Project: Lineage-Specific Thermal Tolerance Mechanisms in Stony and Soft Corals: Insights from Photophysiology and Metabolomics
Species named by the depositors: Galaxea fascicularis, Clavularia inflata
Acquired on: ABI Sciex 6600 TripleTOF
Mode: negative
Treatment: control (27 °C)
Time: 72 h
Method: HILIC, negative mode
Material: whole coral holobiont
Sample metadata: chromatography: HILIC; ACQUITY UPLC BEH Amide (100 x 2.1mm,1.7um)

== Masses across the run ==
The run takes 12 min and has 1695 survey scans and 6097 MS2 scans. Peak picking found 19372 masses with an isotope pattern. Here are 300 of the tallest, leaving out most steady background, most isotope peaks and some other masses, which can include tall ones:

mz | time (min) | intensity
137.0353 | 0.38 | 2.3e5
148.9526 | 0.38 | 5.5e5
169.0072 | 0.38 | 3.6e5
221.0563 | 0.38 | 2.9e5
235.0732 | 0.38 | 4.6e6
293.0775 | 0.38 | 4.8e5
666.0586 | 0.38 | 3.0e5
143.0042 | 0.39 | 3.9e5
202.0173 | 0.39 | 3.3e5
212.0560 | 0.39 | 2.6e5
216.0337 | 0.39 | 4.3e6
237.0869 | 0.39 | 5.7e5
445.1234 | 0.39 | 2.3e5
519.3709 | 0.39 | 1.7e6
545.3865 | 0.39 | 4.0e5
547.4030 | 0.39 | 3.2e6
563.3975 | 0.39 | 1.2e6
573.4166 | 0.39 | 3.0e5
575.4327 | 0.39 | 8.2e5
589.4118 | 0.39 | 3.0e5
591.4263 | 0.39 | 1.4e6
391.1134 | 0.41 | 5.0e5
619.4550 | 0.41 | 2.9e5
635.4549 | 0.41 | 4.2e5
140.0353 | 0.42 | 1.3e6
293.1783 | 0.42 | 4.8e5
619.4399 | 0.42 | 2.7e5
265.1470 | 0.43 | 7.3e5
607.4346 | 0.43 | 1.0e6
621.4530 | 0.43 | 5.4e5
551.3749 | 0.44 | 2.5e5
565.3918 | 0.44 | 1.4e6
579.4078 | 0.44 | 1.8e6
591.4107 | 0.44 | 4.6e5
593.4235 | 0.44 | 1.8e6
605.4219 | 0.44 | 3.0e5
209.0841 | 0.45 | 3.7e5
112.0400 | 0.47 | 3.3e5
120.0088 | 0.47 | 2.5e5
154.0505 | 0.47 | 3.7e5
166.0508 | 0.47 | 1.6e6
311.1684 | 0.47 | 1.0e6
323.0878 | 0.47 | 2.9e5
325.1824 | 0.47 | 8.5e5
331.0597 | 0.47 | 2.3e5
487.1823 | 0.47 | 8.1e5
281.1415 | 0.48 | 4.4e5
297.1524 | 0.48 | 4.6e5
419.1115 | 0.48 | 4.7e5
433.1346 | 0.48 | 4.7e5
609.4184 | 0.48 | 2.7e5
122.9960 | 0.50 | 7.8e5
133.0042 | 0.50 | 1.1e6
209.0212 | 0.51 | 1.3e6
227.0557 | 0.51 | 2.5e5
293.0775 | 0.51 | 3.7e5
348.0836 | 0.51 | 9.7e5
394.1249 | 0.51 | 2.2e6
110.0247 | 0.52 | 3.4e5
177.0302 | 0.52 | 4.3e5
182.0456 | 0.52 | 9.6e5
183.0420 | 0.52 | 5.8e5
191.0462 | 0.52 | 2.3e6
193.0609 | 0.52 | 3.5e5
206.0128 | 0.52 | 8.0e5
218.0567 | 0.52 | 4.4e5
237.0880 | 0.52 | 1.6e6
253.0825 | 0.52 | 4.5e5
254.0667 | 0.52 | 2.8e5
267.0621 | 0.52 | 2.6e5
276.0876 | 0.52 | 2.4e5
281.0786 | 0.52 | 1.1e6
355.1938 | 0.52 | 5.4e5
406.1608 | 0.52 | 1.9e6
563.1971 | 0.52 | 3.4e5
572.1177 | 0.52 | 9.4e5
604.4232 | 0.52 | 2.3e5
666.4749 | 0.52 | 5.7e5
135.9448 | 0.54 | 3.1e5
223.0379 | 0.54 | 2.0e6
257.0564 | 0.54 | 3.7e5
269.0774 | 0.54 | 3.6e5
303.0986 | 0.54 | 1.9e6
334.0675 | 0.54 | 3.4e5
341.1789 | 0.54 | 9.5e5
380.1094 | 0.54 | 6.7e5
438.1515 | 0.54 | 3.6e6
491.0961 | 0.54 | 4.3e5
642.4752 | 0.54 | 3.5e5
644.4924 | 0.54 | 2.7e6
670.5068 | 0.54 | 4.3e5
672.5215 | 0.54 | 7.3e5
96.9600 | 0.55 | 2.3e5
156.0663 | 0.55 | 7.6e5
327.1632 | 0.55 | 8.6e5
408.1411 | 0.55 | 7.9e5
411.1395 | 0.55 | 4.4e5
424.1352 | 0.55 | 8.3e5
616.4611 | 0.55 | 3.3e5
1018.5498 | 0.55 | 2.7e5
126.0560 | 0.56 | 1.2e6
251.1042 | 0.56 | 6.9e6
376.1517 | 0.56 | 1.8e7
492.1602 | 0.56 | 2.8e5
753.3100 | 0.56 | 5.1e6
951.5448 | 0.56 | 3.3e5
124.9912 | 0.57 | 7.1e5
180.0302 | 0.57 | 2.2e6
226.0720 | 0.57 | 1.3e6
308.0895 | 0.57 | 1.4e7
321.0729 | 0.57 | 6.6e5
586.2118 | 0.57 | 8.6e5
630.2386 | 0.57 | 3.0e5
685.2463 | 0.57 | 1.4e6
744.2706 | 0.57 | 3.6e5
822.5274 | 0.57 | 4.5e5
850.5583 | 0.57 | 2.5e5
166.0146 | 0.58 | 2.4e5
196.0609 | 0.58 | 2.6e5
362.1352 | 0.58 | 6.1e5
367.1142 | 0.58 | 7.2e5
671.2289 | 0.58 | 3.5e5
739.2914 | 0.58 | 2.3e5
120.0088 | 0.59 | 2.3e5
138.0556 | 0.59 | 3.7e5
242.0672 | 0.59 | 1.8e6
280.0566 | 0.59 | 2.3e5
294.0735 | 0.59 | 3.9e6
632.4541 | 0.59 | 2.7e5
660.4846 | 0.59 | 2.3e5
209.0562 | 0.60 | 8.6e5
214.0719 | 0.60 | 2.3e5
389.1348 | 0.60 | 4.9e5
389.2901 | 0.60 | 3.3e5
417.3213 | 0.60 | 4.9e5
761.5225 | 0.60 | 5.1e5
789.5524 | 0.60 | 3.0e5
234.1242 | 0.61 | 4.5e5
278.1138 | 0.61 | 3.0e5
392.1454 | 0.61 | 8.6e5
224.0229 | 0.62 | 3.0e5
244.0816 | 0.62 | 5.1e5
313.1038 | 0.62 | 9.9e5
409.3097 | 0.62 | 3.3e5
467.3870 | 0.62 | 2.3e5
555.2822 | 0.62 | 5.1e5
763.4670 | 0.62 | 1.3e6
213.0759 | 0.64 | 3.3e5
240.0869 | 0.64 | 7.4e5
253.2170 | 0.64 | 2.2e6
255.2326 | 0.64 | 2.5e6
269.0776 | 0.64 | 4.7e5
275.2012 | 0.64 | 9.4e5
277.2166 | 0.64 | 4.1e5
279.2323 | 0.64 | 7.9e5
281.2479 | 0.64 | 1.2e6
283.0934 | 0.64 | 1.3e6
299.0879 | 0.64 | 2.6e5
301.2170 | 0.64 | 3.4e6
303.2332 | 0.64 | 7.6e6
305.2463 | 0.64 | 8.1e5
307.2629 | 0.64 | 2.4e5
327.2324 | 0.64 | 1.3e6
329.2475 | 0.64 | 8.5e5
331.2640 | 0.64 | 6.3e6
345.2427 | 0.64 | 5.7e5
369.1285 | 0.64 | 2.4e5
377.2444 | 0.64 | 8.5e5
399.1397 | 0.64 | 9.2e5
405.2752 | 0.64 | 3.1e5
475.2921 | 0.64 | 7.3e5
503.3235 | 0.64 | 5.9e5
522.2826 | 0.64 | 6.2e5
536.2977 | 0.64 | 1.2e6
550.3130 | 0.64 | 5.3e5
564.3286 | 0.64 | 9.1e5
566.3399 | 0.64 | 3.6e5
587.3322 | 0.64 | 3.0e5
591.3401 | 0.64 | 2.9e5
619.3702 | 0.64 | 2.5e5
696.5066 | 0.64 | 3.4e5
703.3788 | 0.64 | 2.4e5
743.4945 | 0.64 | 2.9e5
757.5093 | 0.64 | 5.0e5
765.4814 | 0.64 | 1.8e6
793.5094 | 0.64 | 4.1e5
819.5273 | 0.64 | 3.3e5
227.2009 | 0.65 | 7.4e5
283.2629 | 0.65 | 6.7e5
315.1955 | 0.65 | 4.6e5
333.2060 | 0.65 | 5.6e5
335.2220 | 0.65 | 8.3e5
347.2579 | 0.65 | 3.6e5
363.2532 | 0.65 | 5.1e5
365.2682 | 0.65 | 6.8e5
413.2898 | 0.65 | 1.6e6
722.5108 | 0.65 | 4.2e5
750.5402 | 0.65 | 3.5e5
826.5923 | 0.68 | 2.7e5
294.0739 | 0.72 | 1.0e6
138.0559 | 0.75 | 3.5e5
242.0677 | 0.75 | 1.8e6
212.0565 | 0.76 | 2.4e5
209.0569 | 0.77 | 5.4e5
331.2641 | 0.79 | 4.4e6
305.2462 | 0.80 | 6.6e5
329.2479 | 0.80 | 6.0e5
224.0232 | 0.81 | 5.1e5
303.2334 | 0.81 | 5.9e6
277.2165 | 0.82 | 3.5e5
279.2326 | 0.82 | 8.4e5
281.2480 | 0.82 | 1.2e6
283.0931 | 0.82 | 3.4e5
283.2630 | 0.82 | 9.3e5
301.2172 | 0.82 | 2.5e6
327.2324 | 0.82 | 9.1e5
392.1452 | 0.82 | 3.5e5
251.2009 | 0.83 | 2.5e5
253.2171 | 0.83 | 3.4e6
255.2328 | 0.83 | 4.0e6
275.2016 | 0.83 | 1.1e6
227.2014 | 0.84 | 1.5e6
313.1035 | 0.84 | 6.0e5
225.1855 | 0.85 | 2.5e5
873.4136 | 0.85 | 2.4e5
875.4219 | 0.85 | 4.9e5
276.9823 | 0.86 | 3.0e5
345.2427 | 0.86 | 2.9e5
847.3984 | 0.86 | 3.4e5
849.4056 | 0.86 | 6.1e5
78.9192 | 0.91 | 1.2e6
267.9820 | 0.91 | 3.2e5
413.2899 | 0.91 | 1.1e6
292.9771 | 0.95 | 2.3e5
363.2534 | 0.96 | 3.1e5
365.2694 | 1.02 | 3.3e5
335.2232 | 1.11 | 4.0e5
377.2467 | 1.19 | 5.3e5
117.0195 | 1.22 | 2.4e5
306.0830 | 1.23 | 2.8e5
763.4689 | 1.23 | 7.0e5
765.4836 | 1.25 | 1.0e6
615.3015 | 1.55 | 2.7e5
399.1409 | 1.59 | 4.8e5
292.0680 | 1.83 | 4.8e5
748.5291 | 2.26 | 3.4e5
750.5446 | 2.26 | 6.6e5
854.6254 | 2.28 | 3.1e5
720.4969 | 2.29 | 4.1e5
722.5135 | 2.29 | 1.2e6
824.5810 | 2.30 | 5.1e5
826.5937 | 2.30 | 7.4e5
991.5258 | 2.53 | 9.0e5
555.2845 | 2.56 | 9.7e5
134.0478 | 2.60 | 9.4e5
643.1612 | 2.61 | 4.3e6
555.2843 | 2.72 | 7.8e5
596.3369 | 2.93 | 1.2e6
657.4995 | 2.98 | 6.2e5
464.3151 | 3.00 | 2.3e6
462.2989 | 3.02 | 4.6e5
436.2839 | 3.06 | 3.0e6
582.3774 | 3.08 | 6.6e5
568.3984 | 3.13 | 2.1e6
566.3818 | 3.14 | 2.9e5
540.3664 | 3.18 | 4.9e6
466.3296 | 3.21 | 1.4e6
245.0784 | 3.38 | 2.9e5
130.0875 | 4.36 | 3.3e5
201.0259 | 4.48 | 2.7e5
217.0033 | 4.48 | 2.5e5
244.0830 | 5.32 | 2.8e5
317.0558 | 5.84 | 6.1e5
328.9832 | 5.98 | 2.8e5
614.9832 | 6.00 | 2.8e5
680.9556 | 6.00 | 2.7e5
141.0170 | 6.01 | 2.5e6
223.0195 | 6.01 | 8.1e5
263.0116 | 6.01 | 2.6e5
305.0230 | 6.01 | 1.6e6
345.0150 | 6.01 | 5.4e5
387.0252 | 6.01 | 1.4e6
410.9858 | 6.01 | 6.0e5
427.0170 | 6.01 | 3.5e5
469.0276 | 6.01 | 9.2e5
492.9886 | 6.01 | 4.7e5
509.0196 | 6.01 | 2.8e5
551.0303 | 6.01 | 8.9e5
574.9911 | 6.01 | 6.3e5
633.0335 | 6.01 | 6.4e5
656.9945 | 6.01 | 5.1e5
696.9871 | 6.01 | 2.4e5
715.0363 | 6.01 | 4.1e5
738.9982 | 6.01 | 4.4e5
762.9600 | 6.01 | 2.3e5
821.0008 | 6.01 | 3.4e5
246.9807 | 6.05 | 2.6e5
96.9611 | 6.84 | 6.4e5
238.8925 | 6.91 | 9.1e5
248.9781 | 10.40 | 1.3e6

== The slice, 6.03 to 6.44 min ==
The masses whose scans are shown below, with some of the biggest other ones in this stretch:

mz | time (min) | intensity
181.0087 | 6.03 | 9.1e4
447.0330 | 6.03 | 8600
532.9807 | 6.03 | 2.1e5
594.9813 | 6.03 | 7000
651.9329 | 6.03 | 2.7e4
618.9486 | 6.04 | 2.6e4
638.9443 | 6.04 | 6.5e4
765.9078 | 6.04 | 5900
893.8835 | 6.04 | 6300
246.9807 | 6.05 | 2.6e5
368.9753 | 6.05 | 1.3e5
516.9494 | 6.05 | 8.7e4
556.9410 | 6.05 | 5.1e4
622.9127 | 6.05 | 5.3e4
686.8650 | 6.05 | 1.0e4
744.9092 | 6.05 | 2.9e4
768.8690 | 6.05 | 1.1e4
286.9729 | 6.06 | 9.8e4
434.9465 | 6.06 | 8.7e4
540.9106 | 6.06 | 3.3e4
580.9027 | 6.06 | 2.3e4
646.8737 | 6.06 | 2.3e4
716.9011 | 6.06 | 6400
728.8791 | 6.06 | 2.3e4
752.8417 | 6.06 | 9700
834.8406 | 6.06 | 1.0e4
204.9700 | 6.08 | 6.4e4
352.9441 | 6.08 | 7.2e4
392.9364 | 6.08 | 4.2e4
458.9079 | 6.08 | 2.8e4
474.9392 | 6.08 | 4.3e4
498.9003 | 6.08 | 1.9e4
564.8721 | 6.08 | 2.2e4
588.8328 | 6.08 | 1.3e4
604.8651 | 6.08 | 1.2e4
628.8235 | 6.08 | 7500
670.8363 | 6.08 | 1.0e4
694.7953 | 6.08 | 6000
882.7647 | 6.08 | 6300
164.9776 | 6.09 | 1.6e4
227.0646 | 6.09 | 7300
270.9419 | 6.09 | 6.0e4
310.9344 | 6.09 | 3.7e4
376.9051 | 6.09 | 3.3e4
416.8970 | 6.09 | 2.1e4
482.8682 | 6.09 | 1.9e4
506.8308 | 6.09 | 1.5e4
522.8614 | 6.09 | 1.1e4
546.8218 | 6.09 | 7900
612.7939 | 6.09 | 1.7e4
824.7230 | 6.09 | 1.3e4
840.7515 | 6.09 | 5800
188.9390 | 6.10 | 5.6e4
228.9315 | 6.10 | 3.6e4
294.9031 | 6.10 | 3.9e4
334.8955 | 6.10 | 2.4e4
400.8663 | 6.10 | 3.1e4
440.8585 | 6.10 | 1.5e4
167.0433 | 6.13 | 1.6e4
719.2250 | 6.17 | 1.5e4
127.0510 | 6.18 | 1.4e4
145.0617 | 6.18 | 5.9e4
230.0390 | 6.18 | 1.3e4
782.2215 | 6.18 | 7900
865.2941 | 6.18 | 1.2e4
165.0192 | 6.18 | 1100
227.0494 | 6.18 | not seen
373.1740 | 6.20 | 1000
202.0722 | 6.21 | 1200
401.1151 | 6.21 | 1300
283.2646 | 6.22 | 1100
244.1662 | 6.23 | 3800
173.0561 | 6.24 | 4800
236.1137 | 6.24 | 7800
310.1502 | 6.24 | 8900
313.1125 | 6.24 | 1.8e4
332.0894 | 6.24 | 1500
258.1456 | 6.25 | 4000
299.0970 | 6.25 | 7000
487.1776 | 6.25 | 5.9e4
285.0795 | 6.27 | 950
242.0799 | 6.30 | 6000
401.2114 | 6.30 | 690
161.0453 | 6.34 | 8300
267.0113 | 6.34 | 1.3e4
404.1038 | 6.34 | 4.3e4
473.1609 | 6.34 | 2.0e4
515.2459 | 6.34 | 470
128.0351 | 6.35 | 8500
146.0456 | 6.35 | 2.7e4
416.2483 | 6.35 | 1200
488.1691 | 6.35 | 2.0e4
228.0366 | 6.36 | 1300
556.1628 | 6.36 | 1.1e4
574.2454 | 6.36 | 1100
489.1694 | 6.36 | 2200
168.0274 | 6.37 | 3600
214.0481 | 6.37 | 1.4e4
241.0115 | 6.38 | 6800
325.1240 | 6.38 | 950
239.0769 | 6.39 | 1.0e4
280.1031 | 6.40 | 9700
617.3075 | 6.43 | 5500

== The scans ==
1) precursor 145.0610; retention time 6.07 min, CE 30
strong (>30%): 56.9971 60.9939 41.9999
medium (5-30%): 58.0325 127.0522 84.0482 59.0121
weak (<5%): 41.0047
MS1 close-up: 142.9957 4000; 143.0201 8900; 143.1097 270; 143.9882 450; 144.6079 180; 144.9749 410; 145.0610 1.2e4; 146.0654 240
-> The ion is C5H9N2O3-.
Peak formulas, by exact mass: 41.0047 = C2HO-; 41.9999 = CNO-; 56.9971 = C2HO2- loss of C3H8N2O; 59.0121 = C2H3O2- loss of C3H6N2O; 60.9939 = CHO3- loss of C4H8N2; 127.0522 = C5H7N2O2- loss of H2O

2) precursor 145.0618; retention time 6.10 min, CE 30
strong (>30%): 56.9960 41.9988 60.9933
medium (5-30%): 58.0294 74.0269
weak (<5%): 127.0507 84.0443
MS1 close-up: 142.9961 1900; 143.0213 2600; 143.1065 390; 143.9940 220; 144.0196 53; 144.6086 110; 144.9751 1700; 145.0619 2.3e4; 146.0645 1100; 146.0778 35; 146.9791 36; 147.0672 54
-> [M-H]- of C5H10N2O3, probably Glutamine, NC(=O)CCC(N)C(=O)O. Likely class: Carboxylic acids and derivatives.
Peak formulas, by exact mass: 41.9988 = CNO- cyanate; 58.0294 = C2H4NO- loss of C3H5NO2; 60.9933 = CHO3- loss of C4H8N2; 84.0443 = C4H6NO- loss of CH3NO2; 127.0507 = C5H7N2O2- loss of H2O
Ranked candidates for C5H10N2O3 [M-H]-: Glutamine, NC(=O)CCC(N)C(=O)O: 0.79; none of these: 0.21

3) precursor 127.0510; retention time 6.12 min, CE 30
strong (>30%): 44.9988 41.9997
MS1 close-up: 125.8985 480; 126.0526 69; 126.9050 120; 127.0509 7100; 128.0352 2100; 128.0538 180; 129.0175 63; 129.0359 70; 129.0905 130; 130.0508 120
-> Likely formula C5H8N2O2 ([M-H]-, ion C5H7N2O2-). This scan alone may not settle the call.
Peak formulas, by exact mass: 41.9997 = CNO- loss of C4H7NO; 44.9988 = CHO2- loss of C4H6N2
Ranked candidates for C5H8N2O2 [M-H]-: 5,6-dihydro thymine, CC1CNC(=O)NC1=O: 0.12; 5,5-Dimethylhydantoin, CC1(C)NC(=O)NC1=O: 0.07; none of these: 0.81

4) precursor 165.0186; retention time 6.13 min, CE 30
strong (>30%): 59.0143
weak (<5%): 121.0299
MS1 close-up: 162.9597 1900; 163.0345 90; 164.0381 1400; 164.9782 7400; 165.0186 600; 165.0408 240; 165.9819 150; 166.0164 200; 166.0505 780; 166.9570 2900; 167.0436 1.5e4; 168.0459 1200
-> Likely formula C8H6O4 ([M-H]-, ion C8H5O4-). The spectrum may be mixed.

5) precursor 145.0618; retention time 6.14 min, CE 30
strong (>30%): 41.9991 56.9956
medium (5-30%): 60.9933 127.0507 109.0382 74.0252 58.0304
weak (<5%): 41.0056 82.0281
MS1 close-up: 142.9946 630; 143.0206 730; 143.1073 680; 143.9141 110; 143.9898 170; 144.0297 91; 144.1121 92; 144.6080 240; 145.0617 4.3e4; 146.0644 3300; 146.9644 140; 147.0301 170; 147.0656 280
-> [M-H]- of C5H10N2O3, probably Glutamine, NC(=O)CCC(N)C(=O)O. Likely class: Carboxylic acids and derivatives.
Peak formulas, by exact mass: 41.9991 = CNO- cyanate; 58.0304 = C2H4NO- loss of C3H5NO2; 60.9933 = CHO3- loss of C4H8N2; 74.0252 = C2H4NO2- glycinate; 127.0507 = C5H7N2O2- loss of H2O
Ranked candidates for C5H10N2O3 [M-H]-: Glutamine, NC(=O)CCC(N)C(=O)O: 0.79; none of these: 0.21

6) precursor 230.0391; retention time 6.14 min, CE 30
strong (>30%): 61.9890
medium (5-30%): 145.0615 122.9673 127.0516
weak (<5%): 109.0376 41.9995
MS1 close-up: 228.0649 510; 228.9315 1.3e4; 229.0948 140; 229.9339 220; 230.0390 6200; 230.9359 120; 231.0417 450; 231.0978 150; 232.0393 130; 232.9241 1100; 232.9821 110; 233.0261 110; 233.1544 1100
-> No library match. Tentative formulas, best first: C7H8N3O6-, score 0.14.

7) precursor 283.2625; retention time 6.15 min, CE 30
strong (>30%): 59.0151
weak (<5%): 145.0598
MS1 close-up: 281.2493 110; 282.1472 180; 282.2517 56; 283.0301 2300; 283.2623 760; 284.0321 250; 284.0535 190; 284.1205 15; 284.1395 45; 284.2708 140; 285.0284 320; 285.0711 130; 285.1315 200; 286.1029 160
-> Likely formula C18H36O2 ([M-H]-, ion C18H35O2-). This scan alone may not settle the call. The spectrum may be mixed.
Peak formulas, by exact mass: 59.0151 = C2H3O2-
Ranked candidates for C18H36O2 [M-H]-: Palmityl acetate, CCCCCCCCCCCCCCCCOC(C)=O: 0.25; none of these: 0.75

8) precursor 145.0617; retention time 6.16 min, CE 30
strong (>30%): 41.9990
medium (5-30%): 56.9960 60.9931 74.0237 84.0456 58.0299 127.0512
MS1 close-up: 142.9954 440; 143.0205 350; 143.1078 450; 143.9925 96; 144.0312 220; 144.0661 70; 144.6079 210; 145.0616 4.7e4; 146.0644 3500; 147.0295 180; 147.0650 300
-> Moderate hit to Glutamine, NC(=O)CCC(N)C(=O)O; C5H10N2O3 as [M-H]-. The formula is firmer than the structure.
Peak formulas, by exact mass: 41.9990 = CNO-; 58.0299 = C2H4NO- loss of C3H5NO2; 74.0237 = C2H4NO2- loss of C3H5NO; 84.0456 = C4H6NO- loss of CH3NO2; 127.0512 = C5H7N2O2- loss of H2O

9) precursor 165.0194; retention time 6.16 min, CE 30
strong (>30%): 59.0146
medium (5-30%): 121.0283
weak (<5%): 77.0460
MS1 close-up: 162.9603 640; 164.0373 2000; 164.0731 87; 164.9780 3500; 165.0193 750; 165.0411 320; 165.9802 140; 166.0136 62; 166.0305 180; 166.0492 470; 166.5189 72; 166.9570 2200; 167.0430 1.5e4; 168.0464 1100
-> The ion is C8H5O4-. The spectrum may be mixed.

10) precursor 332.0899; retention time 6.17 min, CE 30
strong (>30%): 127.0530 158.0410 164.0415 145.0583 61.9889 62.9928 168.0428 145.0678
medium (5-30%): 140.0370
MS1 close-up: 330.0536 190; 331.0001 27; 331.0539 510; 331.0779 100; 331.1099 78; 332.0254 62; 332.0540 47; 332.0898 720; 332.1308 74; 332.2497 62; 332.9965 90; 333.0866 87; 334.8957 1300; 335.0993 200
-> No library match. Tentative formulas, best first: C12H18N3O6S-, score 0.10.

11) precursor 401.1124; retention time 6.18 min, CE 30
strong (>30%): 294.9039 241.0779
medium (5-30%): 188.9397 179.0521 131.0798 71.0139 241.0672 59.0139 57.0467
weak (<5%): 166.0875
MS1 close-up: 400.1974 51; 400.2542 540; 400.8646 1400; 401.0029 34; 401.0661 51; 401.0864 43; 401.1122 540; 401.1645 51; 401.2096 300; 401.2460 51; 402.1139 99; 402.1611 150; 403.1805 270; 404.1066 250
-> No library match. No formula scored well. Small ions: 71.0139 C3H3O2-, 59.0139 C2H3O2-, 57.0467 C2H5N2-. The spectrum may be mixed.

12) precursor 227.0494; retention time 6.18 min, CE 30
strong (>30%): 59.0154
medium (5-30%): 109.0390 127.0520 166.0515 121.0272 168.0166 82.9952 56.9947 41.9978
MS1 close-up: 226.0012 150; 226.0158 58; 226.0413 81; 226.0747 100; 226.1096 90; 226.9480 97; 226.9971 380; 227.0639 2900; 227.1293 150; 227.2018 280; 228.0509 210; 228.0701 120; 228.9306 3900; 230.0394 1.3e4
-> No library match. Tentative formulas, best first: C9H11N2O3S-, score 0.77. If right, neutral C9H12N2O3S, [M-H]-. Under C9H11N2O3S-: fragment formulas: 166.0515 C8H8NO3-, 127.0520 C5H7N2O2-, 109.0390 C5H5N2O-, 82.9952 C4H3S-, 59.0154 C2H3O2-, 41.9978 CNO-.

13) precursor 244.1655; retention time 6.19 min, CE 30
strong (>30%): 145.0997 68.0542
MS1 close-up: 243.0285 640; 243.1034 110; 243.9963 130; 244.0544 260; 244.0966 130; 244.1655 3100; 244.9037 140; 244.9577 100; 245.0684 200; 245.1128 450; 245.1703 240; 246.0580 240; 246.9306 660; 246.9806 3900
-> Likely formula C11H23N3O3 ([M-H]-, ion C11H22N3O3-). Likely class: Carboxylic acids and derivatives. This scan alone may not settle the call.
Peak formulas, by exact mass: 145.0997 = C6H13N2O2- loss of C5H9NO
Ranked candidates for C11H23N3O3 [M-H]-: Valyllysine, CC(C)C(N)C(=O)NC(CCCCN)C(=O)O: 0.36; none of these: 0.64

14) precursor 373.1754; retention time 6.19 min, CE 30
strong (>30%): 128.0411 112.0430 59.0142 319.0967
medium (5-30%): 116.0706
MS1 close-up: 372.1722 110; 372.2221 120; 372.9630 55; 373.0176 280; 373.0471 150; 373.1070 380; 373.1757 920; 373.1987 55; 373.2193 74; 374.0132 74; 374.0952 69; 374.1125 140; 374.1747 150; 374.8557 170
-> Best ion formula, uncertain: C20H25N2O5-. Some main peaks are unassigned, so the spectrum may be mixed. The spectrum may be mixed.

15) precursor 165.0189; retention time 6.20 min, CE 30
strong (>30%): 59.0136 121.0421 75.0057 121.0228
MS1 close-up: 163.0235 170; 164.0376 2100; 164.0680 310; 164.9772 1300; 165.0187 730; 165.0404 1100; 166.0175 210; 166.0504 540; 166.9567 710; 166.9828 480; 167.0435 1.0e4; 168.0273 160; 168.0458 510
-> The ion is C8H5O4-. Some main peaks are unassigned, so the spectrum may be mixed. The spectrum may be mixed.

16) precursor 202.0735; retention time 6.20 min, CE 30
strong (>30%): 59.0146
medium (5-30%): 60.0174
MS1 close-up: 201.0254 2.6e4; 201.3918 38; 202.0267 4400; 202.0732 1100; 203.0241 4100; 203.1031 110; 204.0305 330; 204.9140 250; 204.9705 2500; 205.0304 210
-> Likely formula C8H13NO5 ([M-H]-, ion C8H12NO5-). This scan alone may not settle the call. The spectrum may be mixed.
Peak formulas, by exact mass: 59.0146 = C2H3O2-

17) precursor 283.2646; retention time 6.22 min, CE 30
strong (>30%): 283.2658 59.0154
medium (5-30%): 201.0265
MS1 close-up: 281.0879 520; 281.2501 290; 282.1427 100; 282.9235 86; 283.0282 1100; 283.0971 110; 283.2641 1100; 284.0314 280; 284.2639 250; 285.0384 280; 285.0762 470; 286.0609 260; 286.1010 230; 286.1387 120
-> The ion is C18H35O2-. The spectrum may be mixed.
Peak formulas, by exact mass: 59.0154 = C2H3O2-; 283.2658 = precursor
Ranked candidates for C18H36O2 [M-H]-: Palmityl acetate, CCCCCCCCCCCCCCCCOC(C)=O: 0.15; octadec-9-ene-1,2-diol, CCCCCCCCC=CCCCCCCC(O)CO: 0.04; none of these: 0.81

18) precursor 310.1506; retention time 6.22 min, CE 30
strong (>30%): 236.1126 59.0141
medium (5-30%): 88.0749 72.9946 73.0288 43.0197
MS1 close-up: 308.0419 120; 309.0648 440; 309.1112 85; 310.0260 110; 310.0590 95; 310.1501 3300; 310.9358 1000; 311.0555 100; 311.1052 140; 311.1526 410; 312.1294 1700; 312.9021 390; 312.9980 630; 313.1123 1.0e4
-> Precursor ion composition C12H24NO8-; no structure assigned.
Peak formulas, by exact mass: 43.0197 = C2H3O-; 59.0141 = C2H3O2-; 72.9946 = C2HO3-; 73.0288 = C3H5O2-; 88.0749 = C4H10NO-; 236.1126 = C9H18NO6- loss of C3H6O2

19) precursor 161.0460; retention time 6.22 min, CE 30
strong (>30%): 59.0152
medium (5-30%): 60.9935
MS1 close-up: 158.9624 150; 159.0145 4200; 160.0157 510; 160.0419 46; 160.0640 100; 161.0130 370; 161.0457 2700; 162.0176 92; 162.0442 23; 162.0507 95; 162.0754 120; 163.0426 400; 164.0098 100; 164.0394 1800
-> The ion is C6H9O5-.
Peak formulas, by exact mass: 59.0152 = C2H3O2-; 60.9935 = CHO3-

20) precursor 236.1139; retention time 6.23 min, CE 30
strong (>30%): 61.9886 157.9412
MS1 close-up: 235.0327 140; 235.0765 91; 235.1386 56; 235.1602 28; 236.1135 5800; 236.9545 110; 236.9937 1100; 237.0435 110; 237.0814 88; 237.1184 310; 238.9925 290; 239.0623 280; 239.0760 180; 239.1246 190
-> Elutes with scan 18, which has this ion among its fragments, so it may be a piece broken off in the ion source. From this scan alone: Best ion formula, uncertain: C9H18NO6-. This scan alone may not settle the call.

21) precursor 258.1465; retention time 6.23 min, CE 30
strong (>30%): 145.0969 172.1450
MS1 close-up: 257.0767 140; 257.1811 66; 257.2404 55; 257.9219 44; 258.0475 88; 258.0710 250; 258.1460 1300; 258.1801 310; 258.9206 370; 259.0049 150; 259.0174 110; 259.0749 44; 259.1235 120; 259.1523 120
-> Best ion formula, uncertain: C11H20N3O4-. This scan alone may not settle the call.
Peak formulas, by exact mass: 145.0969 = C6H13N2O2-; 172.1450 = C8H18N3O- loss of C3H2O3
Ranked candidates for C11H21N3O4 [M-H]-: CC(=O)NC(C)C(=O)NC(CCCCN)C(=O)O (in silico): 0.08; Hydroxyprolyl-Lysine, NCCCCC(NC(=O)C1CC(O)CN1)C(=O)O: 0.03; none of these: 0.89

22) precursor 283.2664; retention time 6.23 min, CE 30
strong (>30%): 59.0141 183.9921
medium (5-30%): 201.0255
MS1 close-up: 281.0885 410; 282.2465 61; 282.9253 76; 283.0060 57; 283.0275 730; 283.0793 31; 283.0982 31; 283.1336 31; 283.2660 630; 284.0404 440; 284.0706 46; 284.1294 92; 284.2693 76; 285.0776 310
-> Likely formula C18H36O2 ([M-H]-, ion C18H35O2-). Likely class: Fatty Acyls. This scan alone may not settle the call. The spectrum may be mixed.
Peak formulas, by exact mass: 59.0141 = C2H3O2-

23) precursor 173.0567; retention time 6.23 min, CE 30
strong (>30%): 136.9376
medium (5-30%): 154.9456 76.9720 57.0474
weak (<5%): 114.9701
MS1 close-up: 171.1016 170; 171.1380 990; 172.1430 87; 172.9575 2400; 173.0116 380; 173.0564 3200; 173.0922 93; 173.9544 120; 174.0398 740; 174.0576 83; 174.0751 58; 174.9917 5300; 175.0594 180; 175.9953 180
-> Elutes with scan 3, and together they fit one molecule, C5H8N2O2, as [M-H]- there and [M+HCOO]- here. The ion is then C6H9N2O4-.

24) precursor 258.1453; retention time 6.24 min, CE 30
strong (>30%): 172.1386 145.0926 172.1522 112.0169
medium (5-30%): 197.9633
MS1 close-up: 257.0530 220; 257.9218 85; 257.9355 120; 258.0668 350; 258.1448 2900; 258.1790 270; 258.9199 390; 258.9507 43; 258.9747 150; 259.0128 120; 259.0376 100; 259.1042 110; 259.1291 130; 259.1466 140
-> The ion is C11H20N3O4-. This scan alone may not settle the call. Some main peaks are unassigned, so the spectrum may be mixed.

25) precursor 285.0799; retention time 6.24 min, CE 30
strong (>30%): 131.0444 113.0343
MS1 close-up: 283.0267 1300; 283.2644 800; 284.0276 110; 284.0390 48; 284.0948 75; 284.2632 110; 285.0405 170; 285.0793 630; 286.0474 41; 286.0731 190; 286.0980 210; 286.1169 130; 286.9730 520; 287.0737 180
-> Best ion formula, uncertain: C10H13N4O6-. This scan alone may not settle the call.
Peak formulas, by exact mass: 113.0343 = C4H5N2O2-; 131.0444 = C4H7N2O3-

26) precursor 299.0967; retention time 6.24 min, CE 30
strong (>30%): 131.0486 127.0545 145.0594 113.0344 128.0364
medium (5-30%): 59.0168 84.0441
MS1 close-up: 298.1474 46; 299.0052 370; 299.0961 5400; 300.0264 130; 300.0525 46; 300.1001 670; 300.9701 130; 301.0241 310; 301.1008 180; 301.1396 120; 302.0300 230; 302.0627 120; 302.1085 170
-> Best ion formula, uncertain: C10H19O10-. This ion alone may not settle the call. Some main peaks are unassigned, so the spectrum may be mixed.

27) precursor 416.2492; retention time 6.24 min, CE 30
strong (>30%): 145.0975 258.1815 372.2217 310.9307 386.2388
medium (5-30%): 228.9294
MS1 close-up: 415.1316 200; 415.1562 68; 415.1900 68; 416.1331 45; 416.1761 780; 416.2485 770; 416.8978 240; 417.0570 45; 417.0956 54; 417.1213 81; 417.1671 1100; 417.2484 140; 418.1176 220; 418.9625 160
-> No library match. No formula scored well. Precursor loses CH2O to 386.2388. The spectrum may be mixed.

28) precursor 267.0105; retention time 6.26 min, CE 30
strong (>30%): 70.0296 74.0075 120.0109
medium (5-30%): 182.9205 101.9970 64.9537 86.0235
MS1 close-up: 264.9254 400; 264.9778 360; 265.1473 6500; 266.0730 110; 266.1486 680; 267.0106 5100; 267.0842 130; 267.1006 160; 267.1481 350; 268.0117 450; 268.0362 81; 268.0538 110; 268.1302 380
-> Likely formula C7H12N2O5S2 ([M-H]-, ion C7H11N2O5S2-). Likely class: Carboxylic acids and derivatives. This scan alone may not settle the call.
Peak formulas, by exact mass: 64.9537 = HS2-; 70.0296 = C3H4NO-; 74.0075 = C2H4NS-; 86.0235 = C3H4NO2-; 120.0109 = C3H6NO2S-
Ranked candidates for C7H12N2O5S2 [M-H]-: NC(CSSCC(NC=O)C(=O)O)C(=O)O (in silico): 0.15; NC(CSSCC(N)(C=O)C(=O)O)C(=O)O: 0.05; NC(CSSC(C=O)C(N)C(=O)O)C(=O)O: 0.04; none of these: 0.76

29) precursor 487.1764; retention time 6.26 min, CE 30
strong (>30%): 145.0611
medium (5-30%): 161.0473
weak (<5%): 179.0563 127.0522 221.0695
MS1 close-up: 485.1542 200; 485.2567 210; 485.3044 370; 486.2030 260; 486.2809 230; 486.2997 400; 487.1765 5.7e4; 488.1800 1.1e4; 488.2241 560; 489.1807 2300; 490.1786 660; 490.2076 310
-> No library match. Tentative formulas, best first: C17H31N2O14-, score 0.09.

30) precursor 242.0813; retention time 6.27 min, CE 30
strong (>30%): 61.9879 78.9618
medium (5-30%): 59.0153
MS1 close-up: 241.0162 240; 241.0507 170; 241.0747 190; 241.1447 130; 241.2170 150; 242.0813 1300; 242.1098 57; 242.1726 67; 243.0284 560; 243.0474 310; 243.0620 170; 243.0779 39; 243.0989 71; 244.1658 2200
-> The ion is C7H17NO6P-. Likely class: Organic phosphoric acids and derivatives. This scan alone may not settle the call.
Peak formulas, by exact mass: 59.0153 = C2H3O2-

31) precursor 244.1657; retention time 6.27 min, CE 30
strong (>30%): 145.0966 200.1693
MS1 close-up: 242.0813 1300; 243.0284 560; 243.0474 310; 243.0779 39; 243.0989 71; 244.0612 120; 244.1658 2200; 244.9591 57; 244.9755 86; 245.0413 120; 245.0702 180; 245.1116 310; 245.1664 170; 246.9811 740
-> Likely formula C11H23N3O3 ([M-H]-, ion C11H22N3O3-). Likely class: Carboxylic acids and derivatives. This scan alone may not settle the call.
Peak formulas, by exact mass: 145.0966 = C6H13N2O2- loss of C5H9NO
Ranked candidates for C11H23N3O3 [M-H]-: Valyllysine, CC(C)C(N)C(=O)NC(CCCCN)C(=O)O: 0.36; none of these: 0.64

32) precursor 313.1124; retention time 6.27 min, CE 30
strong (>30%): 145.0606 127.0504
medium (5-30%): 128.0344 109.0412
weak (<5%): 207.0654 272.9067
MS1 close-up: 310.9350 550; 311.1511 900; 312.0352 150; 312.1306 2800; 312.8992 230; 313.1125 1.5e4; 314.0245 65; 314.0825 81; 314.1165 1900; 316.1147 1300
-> Comes out with scan 2, and the two masses fit one molecule, C5H10N2O3, as [M-H]- there and [2M+Na-2H]- here. From this scan alone: Best ion formula, uncertain: C12H17N4O6-.
Peak formulas, by exact mass: 109.0412 = C5H5N2O-; 127.0504 = C5H7N2O2-; 128.0344 = C5H6NO3-; 145.0606 = C5H9N2O3-

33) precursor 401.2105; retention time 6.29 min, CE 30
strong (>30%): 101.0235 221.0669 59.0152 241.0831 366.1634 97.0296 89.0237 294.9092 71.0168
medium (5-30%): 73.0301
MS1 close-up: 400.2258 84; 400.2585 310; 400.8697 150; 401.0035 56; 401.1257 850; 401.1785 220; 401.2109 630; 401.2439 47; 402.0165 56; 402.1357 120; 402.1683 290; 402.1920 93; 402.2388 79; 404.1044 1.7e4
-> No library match. No formula scored well. Small ions: 89.0237 C3H5O3-, 73.0301 C3H5O2-, 59.0152 C2H3O2-. Often a marker: 89.0237 (lactate); isomers are possible. The spectrum may be mixed.

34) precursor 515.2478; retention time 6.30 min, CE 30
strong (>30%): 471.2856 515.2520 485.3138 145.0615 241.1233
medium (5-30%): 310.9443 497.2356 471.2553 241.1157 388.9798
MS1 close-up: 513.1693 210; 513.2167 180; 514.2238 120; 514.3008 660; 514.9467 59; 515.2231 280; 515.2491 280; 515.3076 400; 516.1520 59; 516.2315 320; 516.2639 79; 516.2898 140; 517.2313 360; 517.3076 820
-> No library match. No formula scored well. The spectrum may be mixed.

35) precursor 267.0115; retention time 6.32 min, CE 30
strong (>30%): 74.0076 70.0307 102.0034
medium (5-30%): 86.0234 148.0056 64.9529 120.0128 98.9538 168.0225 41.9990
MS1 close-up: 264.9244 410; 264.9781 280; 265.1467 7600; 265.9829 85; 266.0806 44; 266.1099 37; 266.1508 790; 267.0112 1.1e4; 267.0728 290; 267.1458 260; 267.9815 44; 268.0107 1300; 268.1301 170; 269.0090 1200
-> Likely formula C7H12N2O5S2 ([M-H]-, ion C7H11N2O5S2-). Likely class: Carboxylic acids and derivatives.
Peak formulas, by exact mass: 41.9990 = CNO-; 64.9529 = HS2-; 70.0307 = C3H4NO-; 74.0076 = C2H4NS-; 86.0234 = C3H4NO2-; 102.0034 = C3H4NOS-; 120.0128 = C3H6NO2S-
Ranked candidates for C7H12N2O5S2 [M-H]-: NC(CSSCC(NC=O)C(=O)O)C(=O)O (in silico): 0.14; NC(CSSCC(N)(C=O)C(=O)O)C(=O)O: 0.05; NC(CSSC(C=O)C(N)C(=O)O)C(=O)O: 0.04; none of these: 0.77

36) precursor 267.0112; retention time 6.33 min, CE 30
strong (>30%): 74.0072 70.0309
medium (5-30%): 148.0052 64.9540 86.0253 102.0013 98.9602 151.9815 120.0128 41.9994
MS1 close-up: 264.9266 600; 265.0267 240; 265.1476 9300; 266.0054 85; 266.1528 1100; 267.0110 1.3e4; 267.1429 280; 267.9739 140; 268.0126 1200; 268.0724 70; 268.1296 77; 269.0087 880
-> Likely formula C7H12N2O5S2 ([M-H]-, ion C7H11N2O5S2-). Likely class: Carboxylic acids and derivatives.
Peak formulas, by exact mass: 41.9994 = CNO-; 64.9540 = HS2-; 70.0309 = C3H4NO-; 74.0072 = C2H4NS-; 86.0253 = C3H4NO2-; 102.0013 = C3H4NOS-; 120.0128 = C3H6NO2S-
Ranked candidates for C7H12N2O5S2 [M-H]-: NC(CSSCC(NC=O)C(=O)O)C(=O)O (in silico): 0.17; NC(CSSCC(N)(C=O)C(=O)O)C(=O)O: 0.05; NC(CSSC(C=O)C(N)C(=O)O)C(=O)O: 0.04; none of these: 0.74

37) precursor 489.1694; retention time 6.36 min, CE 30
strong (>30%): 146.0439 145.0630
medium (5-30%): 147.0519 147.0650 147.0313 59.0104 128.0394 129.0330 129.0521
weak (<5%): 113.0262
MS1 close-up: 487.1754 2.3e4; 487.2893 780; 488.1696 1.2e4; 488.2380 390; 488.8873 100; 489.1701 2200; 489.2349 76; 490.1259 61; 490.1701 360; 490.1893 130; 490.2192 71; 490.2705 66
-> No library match. Tentative formulas, best first: C20H29N2O12-, score 0.12.

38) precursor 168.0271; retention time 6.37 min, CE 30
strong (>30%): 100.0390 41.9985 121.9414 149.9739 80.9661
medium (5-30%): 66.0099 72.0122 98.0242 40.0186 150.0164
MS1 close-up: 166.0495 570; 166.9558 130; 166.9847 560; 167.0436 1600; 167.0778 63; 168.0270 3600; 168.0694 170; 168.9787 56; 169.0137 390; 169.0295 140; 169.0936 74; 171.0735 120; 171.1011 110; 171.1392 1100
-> Likely formula C5H9NO4 ([M+Na-2H]-, ion C5H7NNaO4-). This ion alone may not settle the call.
Peak formulas, by exact mass: 41.9985 = CNO-; 98.0242 = C4H4NO2- loss of CH3NaO2; 150.0164 = C5H5NNaO3- loss of H2O

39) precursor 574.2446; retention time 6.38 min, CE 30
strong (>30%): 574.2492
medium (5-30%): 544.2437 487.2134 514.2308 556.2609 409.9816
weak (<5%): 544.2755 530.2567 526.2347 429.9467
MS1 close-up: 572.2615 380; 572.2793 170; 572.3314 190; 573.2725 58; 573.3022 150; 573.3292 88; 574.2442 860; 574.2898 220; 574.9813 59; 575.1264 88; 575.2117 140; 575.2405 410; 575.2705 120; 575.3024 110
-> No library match. Tentative formulas, best first: C33H36NO8-, score 0.25; C26H40NO13-, score 0.16. Precursor loses CO2 to 530.2567.

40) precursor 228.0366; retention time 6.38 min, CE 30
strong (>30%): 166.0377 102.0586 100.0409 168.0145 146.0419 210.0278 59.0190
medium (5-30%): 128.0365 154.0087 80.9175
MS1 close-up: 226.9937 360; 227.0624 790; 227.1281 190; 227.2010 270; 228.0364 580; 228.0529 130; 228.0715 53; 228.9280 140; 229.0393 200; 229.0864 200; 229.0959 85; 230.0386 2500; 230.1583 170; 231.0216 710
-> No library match. No formula scored well. Precursor loses H2O to 210.0278, C2H4O2 to 168.0145. Small ions: 100.0409 C4H6NO2-.

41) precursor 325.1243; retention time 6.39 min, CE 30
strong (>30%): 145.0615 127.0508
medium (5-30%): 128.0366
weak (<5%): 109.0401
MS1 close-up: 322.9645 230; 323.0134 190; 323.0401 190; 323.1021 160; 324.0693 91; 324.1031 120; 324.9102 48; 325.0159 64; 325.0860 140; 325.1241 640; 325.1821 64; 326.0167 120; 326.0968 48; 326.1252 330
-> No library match. No formula scored well. Precursor loses C6H12O6 to 145.0615.

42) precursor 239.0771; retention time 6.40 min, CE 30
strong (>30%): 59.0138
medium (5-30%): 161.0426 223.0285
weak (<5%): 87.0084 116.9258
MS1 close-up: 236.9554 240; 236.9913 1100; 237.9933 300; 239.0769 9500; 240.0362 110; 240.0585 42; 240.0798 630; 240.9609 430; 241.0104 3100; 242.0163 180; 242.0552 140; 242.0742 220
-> The ion is C8H15O8-.
Peak formulas, by exact mass: 59.0138 = C2H3O2-; 87.0084 = C3H3O3-
Ranked candidates for C6H12O6 [M+CH3COO]-: myo-Inositol, OC1C(O)C(O)C(O)C(O)C1O: 0.30; none of these: 0.70

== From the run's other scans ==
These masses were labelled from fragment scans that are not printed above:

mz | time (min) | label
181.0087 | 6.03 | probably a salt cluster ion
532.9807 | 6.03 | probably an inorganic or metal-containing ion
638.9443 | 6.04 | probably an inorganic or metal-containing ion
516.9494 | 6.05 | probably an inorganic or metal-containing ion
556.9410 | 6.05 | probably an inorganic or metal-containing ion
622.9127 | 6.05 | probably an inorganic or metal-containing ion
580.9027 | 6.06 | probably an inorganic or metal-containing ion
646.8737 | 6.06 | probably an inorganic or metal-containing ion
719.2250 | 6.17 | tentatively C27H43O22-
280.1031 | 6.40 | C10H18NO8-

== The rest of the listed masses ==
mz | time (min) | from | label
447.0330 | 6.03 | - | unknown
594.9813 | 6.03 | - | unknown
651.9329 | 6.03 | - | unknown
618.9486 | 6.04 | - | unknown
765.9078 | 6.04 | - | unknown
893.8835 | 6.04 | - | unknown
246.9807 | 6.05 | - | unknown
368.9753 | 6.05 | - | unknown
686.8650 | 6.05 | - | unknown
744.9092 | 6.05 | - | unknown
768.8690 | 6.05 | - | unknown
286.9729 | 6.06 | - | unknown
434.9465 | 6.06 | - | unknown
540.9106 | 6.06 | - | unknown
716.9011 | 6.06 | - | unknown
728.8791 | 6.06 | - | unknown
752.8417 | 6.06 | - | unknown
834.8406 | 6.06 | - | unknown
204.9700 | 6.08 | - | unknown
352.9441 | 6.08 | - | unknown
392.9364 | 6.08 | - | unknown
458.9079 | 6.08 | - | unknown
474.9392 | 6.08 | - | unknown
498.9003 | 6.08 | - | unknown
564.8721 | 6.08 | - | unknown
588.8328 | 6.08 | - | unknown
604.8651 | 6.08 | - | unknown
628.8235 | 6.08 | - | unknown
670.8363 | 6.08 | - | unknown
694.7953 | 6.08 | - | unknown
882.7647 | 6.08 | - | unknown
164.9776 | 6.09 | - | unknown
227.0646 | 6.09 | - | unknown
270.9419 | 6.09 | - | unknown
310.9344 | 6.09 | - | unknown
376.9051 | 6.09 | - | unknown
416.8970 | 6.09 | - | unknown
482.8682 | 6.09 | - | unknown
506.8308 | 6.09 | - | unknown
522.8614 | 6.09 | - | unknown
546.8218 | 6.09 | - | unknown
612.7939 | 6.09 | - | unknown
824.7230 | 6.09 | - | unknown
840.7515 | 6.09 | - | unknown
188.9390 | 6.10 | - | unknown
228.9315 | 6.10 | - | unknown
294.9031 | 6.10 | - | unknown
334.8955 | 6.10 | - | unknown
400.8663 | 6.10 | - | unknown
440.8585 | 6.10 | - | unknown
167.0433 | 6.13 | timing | probably [M+Na-2H]- of the molecule that gives 145.0617 (likely Glutamine)
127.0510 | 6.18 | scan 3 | probably C5H8N2O2 [M-H]-
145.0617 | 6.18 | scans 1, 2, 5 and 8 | likely Glutamine, C5H10N2O3 [M-H]-
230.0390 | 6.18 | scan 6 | unknown
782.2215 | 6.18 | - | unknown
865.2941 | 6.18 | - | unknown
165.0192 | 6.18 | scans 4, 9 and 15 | probably C8H6O4 [M-H]- (the spectrum may be mixed)
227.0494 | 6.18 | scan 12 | unknown
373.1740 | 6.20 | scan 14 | tentatively C20H25N2O5- (the spectrum may be mixed)
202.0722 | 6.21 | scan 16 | probably C8H13NO5 [M-H]- (the spectrum may be mixed)
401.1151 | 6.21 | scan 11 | unknown
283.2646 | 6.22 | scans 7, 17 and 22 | probably C18H36O2 [M-H]- (the spectrum may be mixed)
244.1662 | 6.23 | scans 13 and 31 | probably C11H23N3O3 [M-H]-
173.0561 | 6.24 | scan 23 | tentatively C6H9N2O4- (the spectrum may be mixed)
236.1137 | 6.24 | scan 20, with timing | C9H18NO6-, probably an in-source fragment of the molecule that gives 310.1502 (C12H24NO8-)
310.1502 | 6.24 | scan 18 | C12H24NO8-
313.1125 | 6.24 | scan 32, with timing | tentatively C12H17N4O6-, though it may just be [2M+Na-2H]- of the molecule that gives 145.0617 (likely Glutamine)
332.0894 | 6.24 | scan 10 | unknown
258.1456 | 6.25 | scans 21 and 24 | tentatively C11H20N3O4-
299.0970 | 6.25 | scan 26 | tentatively C10H19O10- (the spectrum may be mixed)
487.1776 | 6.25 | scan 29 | unknown
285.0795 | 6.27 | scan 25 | tentatively C10H13N4O6-
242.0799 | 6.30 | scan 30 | probably C7H17NO6P-
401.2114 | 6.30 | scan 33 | unknown
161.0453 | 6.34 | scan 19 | C6H9O5-
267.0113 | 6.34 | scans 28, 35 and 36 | probably C7H12N2O5S2 [M-H]-
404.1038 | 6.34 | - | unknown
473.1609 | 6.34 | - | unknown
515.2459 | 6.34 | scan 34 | unknown
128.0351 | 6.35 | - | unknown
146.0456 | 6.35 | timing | probably [M-H]- of the molecule that gives 168.0274 (C5H9NO4)
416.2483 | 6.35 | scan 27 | unknown
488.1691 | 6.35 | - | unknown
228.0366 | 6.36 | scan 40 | unknown
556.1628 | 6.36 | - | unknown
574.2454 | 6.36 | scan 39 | unknown
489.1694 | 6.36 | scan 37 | unknown
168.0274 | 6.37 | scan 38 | probably C5H9NO4 [M+Na-2H]-
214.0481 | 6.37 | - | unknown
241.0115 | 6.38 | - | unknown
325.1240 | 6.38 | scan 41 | unknown
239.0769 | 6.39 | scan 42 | C8H15O8-
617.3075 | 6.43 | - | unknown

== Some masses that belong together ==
- At 6.18 min, 2 masses probably come from one molecule, likely Glutamine (C5H10N2O3): 145.0617 [M-H]- and 167.0433 [M+Na-2H]-.
- At 6.37 min, 2 masses probably come from one molecule, C5H9NO4: 168.0274 [M+Na-2H]- and 146.0456 [M-H]-.